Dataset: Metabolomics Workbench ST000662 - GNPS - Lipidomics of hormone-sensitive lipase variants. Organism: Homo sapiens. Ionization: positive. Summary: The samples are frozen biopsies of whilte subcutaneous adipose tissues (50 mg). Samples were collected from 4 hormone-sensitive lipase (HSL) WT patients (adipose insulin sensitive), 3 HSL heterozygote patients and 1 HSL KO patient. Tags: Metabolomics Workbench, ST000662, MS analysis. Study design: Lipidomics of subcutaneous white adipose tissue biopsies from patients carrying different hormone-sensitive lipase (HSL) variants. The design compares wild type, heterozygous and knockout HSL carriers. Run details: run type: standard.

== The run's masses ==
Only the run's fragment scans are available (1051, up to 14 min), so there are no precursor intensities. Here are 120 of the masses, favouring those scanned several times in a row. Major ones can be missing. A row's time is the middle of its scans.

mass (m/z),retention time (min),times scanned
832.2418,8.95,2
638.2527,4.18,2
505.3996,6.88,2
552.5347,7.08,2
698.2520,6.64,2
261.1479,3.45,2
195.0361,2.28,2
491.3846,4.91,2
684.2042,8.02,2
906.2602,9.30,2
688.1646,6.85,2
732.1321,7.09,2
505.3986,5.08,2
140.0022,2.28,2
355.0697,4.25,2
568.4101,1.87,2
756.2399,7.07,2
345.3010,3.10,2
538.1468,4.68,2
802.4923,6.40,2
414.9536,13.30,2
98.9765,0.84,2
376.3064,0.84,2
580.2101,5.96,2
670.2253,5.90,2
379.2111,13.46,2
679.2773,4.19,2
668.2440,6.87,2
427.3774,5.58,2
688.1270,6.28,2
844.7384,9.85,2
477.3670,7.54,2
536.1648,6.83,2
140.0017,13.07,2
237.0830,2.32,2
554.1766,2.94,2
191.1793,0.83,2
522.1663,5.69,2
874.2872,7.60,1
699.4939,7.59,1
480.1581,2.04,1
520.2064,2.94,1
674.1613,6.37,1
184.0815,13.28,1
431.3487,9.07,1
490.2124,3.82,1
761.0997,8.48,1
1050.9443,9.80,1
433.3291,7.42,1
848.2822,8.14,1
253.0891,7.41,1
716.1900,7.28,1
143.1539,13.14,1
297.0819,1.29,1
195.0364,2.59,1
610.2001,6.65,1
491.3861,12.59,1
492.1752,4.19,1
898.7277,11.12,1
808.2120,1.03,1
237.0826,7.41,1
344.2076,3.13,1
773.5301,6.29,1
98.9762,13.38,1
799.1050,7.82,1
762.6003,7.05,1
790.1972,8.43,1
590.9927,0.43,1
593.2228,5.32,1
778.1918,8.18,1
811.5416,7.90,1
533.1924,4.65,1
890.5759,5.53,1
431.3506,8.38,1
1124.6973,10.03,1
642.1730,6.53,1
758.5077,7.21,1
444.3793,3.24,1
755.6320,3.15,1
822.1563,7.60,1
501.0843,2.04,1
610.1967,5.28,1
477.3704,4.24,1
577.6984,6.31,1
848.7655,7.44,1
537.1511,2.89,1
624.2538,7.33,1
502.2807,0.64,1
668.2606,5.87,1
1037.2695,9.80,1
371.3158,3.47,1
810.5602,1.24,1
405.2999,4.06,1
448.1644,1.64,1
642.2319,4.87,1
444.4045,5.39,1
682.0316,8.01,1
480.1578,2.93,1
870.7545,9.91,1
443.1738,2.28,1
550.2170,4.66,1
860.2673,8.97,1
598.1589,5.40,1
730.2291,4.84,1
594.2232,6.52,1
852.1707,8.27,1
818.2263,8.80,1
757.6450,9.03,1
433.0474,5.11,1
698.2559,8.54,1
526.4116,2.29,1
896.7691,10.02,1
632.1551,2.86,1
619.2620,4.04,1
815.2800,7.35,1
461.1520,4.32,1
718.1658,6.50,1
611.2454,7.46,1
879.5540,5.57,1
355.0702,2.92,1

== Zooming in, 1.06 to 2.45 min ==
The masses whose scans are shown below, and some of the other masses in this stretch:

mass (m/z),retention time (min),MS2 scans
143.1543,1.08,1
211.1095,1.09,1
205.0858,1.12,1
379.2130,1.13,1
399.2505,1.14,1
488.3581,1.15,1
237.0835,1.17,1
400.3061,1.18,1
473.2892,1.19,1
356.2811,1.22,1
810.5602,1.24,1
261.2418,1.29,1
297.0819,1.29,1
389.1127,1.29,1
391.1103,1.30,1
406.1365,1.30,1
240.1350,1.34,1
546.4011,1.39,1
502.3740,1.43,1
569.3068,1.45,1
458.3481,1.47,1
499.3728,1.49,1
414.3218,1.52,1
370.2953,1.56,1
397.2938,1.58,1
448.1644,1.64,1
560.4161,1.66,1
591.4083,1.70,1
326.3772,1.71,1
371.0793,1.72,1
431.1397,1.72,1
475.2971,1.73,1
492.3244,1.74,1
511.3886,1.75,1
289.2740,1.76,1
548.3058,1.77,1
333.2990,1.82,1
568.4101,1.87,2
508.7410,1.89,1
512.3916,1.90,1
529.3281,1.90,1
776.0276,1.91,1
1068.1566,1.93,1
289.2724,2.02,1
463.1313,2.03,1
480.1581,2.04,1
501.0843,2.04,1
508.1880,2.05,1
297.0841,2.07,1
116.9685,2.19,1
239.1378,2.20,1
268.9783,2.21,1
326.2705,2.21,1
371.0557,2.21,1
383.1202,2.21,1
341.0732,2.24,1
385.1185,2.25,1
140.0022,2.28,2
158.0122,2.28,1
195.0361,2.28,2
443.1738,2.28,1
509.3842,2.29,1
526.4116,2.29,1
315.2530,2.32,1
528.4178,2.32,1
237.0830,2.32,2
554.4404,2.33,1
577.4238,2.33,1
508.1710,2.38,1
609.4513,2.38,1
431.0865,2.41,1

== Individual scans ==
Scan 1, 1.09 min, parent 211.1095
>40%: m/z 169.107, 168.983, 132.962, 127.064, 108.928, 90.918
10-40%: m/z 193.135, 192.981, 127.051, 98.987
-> No annotation.

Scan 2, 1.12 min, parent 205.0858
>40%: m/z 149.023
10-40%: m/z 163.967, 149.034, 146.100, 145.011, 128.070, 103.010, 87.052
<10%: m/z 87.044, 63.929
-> Ion formula probably C12H13O3+.

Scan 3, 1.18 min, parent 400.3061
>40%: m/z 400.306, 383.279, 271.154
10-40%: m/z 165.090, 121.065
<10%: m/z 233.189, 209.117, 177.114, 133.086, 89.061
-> [M+NH4]+ of C22H38O5; best candidate, uncertain: Triton X-45(n=4), CC(C)(C)CC(C)(C)c1ccc(OCCOCCOCCOCCO)cc1. Confidence 0.69. Class: Benzene and substituted derivatives.
Fragment ions:
400.306: C22H42NO5+ precursor
383.279: C22H39O5+ (loss of NH3)
271.154: C14H23O5+
209.117: C12H17O3+
165.090: C10H13O2+
121.065: C8H9O+
Structure candidates for C22H38O5 [M+NH4]+, most likely first:
Triton X-45(n=4), CC(C)(C)CC(C)(C)c1ccc(OCCOCCOCCOCCO)cc1 (0.69)
CCCCCC(C)(C)c1ccc(OCCOCCOCCOCCO)cc1 (0.03)
other (0.28)

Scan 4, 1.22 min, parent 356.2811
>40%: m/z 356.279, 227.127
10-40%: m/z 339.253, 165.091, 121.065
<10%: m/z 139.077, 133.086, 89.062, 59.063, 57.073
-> [M+NH4]+ of C20H34O4; best candidate, uncertain: CC(C)(C)CC(C)(C)c1ccc(OCCOCCOCCO)cc1. Confidence 0.62.
Fragment ions:
356.279: C20H38NO4+ precursor
339.253: C20H35O4+ (loss of NH3)
227.127: C12H19O4+
165.091: C10H13O2+
121.065: C8H9O+
Structure candidates for C20H34O4 [M+NH4]+, most likely first:
CC(C)(C)CC(C)(C)c1ccc(OCCOCCOCCO)cc1 (0.62)
CCCCCC(C)(C)c1ccc(OCCOCCOCCO)cc1 (0.06)
other (0.32)

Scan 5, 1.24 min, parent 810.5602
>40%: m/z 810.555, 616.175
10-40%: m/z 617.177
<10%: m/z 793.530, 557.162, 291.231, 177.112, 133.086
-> Likely formula C41H76O14 ([M+NH4]+, ion C41H80NO14+).

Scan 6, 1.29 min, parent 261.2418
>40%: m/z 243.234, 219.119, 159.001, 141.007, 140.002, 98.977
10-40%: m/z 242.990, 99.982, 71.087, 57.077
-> Unassigned.

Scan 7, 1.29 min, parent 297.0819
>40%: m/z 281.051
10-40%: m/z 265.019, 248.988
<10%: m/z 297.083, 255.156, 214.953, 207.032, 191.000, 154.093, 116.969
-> Reads as siloxane background ion. Confidence 0.95.

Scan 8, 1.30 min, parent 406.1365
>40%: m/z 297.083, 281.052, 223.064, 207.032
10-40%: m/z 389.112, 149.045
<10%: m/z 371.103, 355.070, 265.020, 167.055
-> Reads as siloxane background ion. Confidence 0.95.

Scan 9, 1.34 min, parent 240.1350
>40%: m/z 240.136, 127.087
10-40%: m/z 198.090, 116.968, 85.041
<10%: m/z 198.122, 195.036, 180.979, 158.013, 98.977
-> Neutral losses: C3H6 to 198.090. Low-mass fragments fit 85.041 C3H5N2O+.

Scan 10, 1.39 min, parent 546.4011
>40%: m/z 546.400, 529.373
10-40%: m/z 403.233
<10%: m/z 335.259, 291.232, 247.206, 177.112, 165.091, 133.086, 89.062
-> Likely formula C29H52O8 ([M+NH4]+, ion C29H56NO8+). Confidence 0.99. Class: Benzene and substituted derivatives.
Fragment ions:
546.400: C29H56NO8+ precursor
529.373: C29H53O8+ (loss of NH3)
403.233: C20H35O8+
291.232: C19H31O2+
247.206: C17H27O+
165.091: C10H13O2+
Structure candidates for C29H52O8 [M+NH4]+, most likely first:
CCCCCCC(C)(C)c1ccc(OCCOCCOCCOCCOCCOCCOCCO)cc1 (0.31)
CCCCCCCCCc1ccc(OCCOCCOCCOCCOCCOCCOCCO)cc1 (0.15)
CCC(C)CCC(CC)c1ccc(OCCOCCOCCOCCOCCOCCOCCO)cc1 (0.05)
CC(C)CCCCCCc1ccc(OCCOCCOCCOCCOCCOCCOCCO)cc1 (0.04)
other (0.45)

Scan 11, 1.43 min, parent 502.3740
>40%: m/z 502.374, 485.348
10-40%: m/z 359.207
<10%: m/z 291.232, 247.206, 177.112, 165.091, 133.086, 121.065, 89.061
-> Likely formula C27H48O7 ([M+NH4]+, ion C27H52NO7+). Confidence 0.90. Class: Benzene and substituted derivatives.
Fragment ions:
502.374: C27H52NO7+ precursor
485.348: C27H49O7+ (loss of NH3)
359.207: C18H31O7+
247.206: C17H27O+
165.091: C10H13O2+
121.065: C8H9O+
Structure candidates for C27H48O7 [M+NH4]+, most likely first:
CCCCCCC(C)(C)c1ccc(OCCOCCOCCOCCOCCOCCO)cc1 (0.13)
CCCCCCCCCc1ccc(OCCOCCOCCOCCOCCOCCO)cc1 (0.12)
other (0.75)

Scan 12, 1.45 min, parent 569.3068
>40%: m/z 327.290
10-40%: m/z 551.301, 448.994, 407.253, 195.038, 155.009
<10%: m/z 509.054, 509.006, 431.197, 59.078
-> Neutral losses: H2O to 551.301, C6H10O5 to 407.253.

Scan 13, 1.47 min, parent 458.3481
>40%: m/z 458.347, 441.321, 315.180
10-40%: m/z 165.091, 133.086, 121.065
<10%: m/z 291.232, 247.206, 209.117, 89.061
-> Likely formula C25H44O6 ([M+NH4]+, ion C25H48NO6+). Confidence 0.99. Class: Benzene and substituted derivatives.
Fragment ions:
458.347: C25H48NO6+ precursor
441.321: C25H45O6+ (loss of NH3)
315.180: C16H27O6+
247.206: C17H27O+
209.117: C12H17O3+
165.091: C10H13O2+
121.065: C8H9O+
Structure candidates for C25H44O6 [M+NH4]+, most likely first:
CCCCCCC(C)(C)c1ccc(OCCOCCOCCOCCOCCO)cc1 (0.50)
CCCCCCCCCc1ccc(OCCOCCOCCOCCOCCO)cc1 (0.06)
CCC(C)CCC(CC)c1ccc(OCCOCCOCCOCCOCCO)cc1 (0.04)
CCCCCC(C)(CC)c1ccc(OCCOCCOCCOCCOCCO)cc1 (0.04)
other (0.36)

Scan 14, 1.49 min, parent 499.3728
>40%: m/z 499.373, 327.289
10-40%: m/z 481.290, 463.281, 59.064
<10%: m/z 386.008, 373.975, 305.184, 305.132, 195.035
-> Composition C27H51N2O6+; not identified further. Another ion of the same compound would help confirm this. Confidence 0.94.
Fragment ions:
499.373: C27H51N2O6+ precursor
327.289: C20H39O3+

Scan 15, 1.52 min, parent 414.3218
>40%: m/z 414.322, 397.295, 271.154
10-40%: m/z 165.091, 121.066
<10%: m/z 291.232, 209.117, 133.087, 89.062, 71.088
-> Composition C23H44NO5+; not identified further. Confidence 1.00.
Fragment ions:
414.322: C23H44NO5+ precursor
397.295: C23H41O5+ (loss of NH3)
271.154: C14H23O5+
209.117: C12H17O3+
165.091: C10H13O2+
121.066: C8H9O+

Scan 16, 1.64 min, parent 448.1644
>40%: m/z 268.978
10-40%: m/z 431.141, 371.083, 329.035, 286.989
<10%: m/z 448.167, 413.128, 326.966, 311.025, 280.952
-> Neutral losses: NH3 to 431.141.

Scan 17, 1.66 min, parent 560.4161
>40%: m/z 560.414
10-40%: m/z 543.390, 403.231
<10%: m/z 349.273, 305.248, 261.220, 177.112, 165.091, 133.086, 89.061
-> Likely formula C30H54O8 ([M+NH4]+, ion C30H58NO8+). Confidence 0.92.
Fragment ions:
560.414: C30H58NO8+ precursor
543.390: C30H55O8+ (loss of NH3)
403.231: C20H35O8+
305.248: C20H33O2+
261.220: C18H29O+
165.091: C10H13O2+
Structure candidates for C30H54O8 [M+NH4]+, most likely first:
CCCCCCCCCCc1ccc(OCCOCCOCCOCCOCCOCCOCCO)cc1 (in silico) (0.11)
CCCCCCCC(C)(C)c1ccc(OCCOCCOCCOCCOCCOCCOCCO)cc1 (in silico) (0.04)
other (0.85)

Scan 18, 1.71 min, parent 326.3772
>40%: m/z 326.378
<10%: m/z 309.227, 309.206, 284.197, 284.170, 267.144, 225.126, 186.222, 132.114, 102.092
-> Ion formula probably C22H48N+.

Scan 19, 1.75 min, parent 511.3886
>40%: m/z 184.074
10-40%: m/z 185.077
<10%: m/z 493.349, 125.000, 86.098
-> Likely formula C25H52NO6P ([M+NH4]+, ion C25H56N2O6P+). Confidence 0.73. Class: Glycerophospholipids.
Fragment ions:
184.074: C5H15NO4P+
125.000: C2H6O4P+

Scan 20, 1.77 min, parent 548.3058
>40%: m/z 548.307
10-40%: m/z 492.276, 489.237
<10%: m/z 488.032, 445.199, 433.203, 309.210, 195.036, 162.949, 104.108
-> Neutral losses: C3H9N to 489.237. Low-mass fragments fit 104.108 C5H14NO+.

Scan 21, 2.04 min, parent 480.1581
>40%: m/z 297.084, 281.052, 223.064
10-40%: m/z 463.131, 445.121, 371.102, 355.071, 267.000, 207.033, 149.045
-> Neutral losses: NH3 to 463.131, H2O + NH3 to 445.121.

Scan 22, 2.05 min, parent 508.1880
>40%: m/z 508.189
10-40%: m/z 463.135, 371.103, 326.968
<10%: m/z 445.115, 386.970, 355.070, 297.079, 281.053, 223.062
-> Neutral losses: C2H7N to 463.135.

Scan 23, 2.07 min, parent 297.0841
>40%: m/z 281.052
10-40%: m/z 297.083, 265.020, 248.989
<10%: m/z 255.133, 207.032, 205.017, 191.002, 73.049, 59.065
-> Reads as siloxane background ion. Confidence 0.95.

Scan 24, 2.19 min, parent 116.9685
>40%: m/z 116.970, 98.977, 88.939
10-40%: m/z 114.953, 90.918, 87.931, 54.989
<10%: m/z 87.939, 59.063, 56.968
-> Reads as inorganic or metal-containing ion. Confidence 0.80.

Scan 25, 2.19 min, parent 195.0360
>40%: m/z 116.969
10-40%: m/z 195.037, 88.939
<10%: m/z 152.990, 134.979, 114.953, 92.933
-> Reads as inorganic or metal-containing ion. Confidence 0.80.

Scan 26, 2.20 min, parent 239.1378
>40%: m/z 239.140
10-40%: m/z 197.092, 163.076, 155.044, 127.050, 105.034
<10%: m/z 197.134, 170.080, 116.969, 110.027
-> Candidate ion formulas, none certain: C12H19N2O3+, score 0.26. Neutral losses: C3H6 to 197.092.

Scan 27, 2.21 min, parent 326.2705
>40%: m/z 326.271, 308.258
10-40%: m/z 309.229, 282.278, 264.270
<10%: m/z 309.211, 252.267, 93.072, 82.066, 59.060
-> Ion formula probably C19H36NO3+. Confidence 0.80.
Fragment ions:
326.271: C19H36NO3+ precursor
308.258: C19H34NO2+ (loss of H2O)
282.278: C18H36NO+ (loss of CO2)
264.270: C18H34N+ (loss of CH2O3)
252.267: C17H34N+ (loss of C2H2O3)
82.066: C5H8N+

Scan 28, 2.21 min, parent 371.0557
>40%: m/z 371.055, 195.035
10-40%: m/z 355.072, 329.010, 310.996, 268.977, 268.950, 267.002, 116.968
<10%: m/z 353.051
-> Reads as metal adduct ion. This scan alone may not settle the call. Confidence 0.73.

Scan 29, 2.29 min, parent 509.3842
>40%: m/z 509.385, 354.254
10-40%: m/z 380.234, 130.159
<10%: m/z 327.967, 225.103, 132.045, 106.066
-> [M+H]+ of C31H48N4O2; best candidate, uncertain: CCCCCCCCNC(=O)Nc1ccc(Cc2ccc(NC(=O)NCCCCCCCC)cc2)cc1. Confidence 0.62. Class: Benzene and substituted derivatives.
Fragment ions:
509.385: C31H49N4O2+ precursor
380.234: C23H30N3O2+
354.254: C22H32N3O+
132.045: C8H6NO+
130.159: C8H20N+
106.066: C7H8N+
Structure candidates for C31H48N4O2 [M+H]+, most likely first:
CCCCCCCCNC(=O)Nc1ccc(Cc2ccc(NC(=O)NCCCCCCCC)cc2)cc1 (0.62)
CCCCC(CC)CNC(=O)Nc1ccc(Cc2ccc(NC(=O)NCC(CC)CCCC)cc2)cc1 (0.04)
other (0.34)

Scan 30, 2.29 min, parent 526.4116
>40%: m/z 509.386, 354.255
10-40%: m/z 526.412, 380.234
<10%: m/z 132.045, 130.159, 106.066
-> Appears at about the same time as scan 29, and the two masses fit one molecule, C31H48N4O2, as [M+H]+ there and [M+NH4]+ here. That would make the ion C31H52N5O2+.
Fragment ions:
526.412: C31H52N5O2+ precursor
509.386: C31H49N4O2+ (loss of NH3)
354.255: C22H32N3O+
130.159: C8H20N+
106.066: C7H8N+

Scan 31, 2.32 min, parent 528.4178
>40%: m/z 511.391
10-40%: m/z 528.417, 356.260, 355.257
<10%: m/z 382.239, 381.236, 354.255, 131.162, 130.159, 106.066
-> Candidate ion formulas, none certain: C29H58N3O3S+, score 0.10. Neutral losses: NH3 to 511.391. Low-mass fragments fit 130.159 C8H20N+.

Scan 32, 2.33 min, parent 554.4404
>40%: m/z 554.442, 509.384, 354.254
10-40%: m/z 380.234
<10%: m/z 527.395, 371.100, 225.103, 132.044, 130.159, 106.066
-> Neutral losses: C2H7N to 509.384. Low-mass fragments fit 130.159 C8H20N+.

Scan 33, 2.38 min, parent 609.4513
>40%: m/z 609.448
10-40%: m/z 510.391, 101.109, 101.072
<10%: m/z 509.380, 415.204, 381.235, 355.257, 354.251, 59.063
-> Low-mass fragments fit 101.109 C5H13N2+, 101.072 C4H9N2O+.

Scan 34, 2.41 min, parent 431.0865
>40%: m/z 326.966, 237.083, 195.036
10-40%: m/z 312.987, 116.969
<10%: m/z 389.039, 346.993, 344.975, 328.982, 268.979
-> Candidate ion formulas, none certain: C15H19N4O9S+, score 0.27.

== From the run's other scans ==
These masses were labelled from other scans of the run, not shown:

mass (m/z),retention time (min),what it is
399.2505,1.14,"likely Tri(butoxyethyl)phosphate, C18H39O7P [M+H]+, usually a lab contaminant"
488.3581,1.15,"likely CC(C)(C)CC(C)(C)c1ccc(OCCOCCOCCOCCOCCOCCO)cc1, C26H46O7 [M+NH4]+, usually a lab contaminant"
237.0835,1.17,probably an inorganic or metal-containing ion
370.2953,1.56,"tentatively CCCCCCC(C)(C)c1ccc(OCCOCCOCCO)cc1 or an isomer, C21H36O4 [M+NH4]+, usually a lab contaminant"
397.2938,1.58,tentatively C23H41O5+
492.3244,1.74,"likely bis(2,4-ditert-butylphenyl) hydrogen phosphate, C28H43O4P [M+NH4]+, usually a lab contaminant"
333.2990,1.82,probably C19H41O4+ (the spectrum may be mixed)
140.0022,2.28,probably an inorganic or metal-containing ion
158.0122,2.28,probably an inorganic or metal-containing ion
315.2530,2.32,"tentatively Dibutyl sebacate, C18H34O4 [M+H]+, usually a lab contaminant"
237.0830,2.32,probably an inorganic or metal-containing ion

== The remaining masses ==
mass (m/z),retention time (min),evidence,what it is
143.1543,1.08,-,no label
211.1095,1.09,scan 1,no label
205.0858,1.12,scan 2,tentatively C12H13O3+
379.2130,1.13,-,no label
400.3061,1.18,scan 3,"tentatively Triton X-45(n=4), C22H38O5 [M+NH4]+, usually a lab contaminant"
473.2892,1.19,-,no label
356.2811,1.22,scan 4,"tentatively CC(C)(C)CC(C)(C)c1ccc(OCCOCCOCCO)cc1, C20H34O4 [M+NH4]+, usually a lab contaminant"
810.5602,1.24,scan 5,probably C41H76O14 [M+NH4]+
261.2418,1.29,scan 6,no label
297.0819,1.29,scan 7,probably a siloxane background ion
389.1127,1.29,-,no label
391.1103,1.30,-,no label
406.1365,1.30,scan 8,probably a siloxane background ion
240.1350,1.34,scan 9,no label
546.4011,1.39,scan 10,"probably C29H52O8 [M+NH4]+, in a PEG-type series, so probably a contaminant"
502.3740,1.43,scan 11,"probably C27H48O7 [M+NH4]+, in a PEG-type series, so probably a contaminant"
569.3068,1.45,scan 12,no label
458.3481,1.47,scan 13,"probably C25H44O6 [M+NH4]+, in a PEG-type series, so probably a contaminant"
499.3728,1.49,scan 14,probably C27H51N2O6+
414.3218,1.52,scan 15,"C23H44NO5+, in a PEG-type series, so probably a contaminant"
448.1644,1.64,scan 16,no label
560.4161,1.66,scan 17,probably C30H54O8 [M+NH4]+
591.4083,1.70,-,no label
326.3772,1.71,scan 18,tentatively C22H48N+
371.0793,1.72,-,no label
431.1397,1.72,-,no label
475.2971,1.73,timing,"probably [M+H]+ of the molecule that gives 492.3244 (C28H43O4P), usually a lab contaminant"
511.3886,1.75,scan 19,probably C25H52NO6P [M+NH4]+
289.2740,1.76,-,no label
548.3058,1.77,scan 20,no label
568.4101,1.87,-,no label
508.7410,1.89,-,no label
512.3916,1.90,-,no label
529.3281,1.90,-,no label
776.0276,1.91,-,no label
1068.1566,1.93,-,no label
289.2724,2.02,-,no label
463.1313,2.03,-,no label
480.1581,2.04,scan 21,no label
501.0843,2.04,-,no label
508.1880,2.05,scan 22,no label
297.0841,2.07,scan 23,probably a siloxane background ion
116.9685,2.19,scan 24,probably an inorganic or metal-containing ion
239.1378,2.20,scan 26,no label
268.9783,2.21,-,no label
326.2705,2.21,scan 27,tentatively C19H36NO3+
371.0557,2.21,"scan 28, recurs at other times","probably a metal adduct ion (perhaps background, or a peak's tail)"
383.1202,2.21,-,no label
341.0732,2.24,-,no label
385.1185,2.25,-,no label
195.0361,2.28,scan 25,probably an inorganic or metal-containing ion
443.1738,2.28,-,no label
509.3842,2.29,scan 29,"tentatively CCCCCCCCNC(=O)Nc1ccc(Cc2ccc(NC(=O)NCCCCCCCC)cc2)cc1, C31H48N4O2 [M+H]+, usually a lab contaminant"
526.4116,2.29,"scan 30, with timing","probably [M+NH4]+ of the molecule that gives 509.3842 (C31H48N4O2), usually a lab contaminant"
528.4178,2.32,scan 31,no label
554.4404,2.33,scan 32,no label
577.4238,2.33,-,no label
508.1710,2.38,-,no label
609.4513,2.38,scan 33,no label
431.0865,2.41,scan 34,no label

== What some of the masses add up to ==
- At 1.74 min, 2 masses probably come from one molecule, likely bis(2,4-ditert-butylphenyl) hydrogen phosphate (C28H43O4P), usually a lab contaminant: 492.3244 [M+NH4]+ and 475.2971 [M+H]+.
- At 2.29 min, 2 masses probably come from one molecule, tentatively CCCCCCCCNC(=O)Nc1ccc(Cc2ccc(NC(=O)NCCCCCCCC)cc2)cc1 (C31H48N4O2), usually a lab contaminant: 509.3842 [M+H]+ and 526.4116 [M+NH4]+.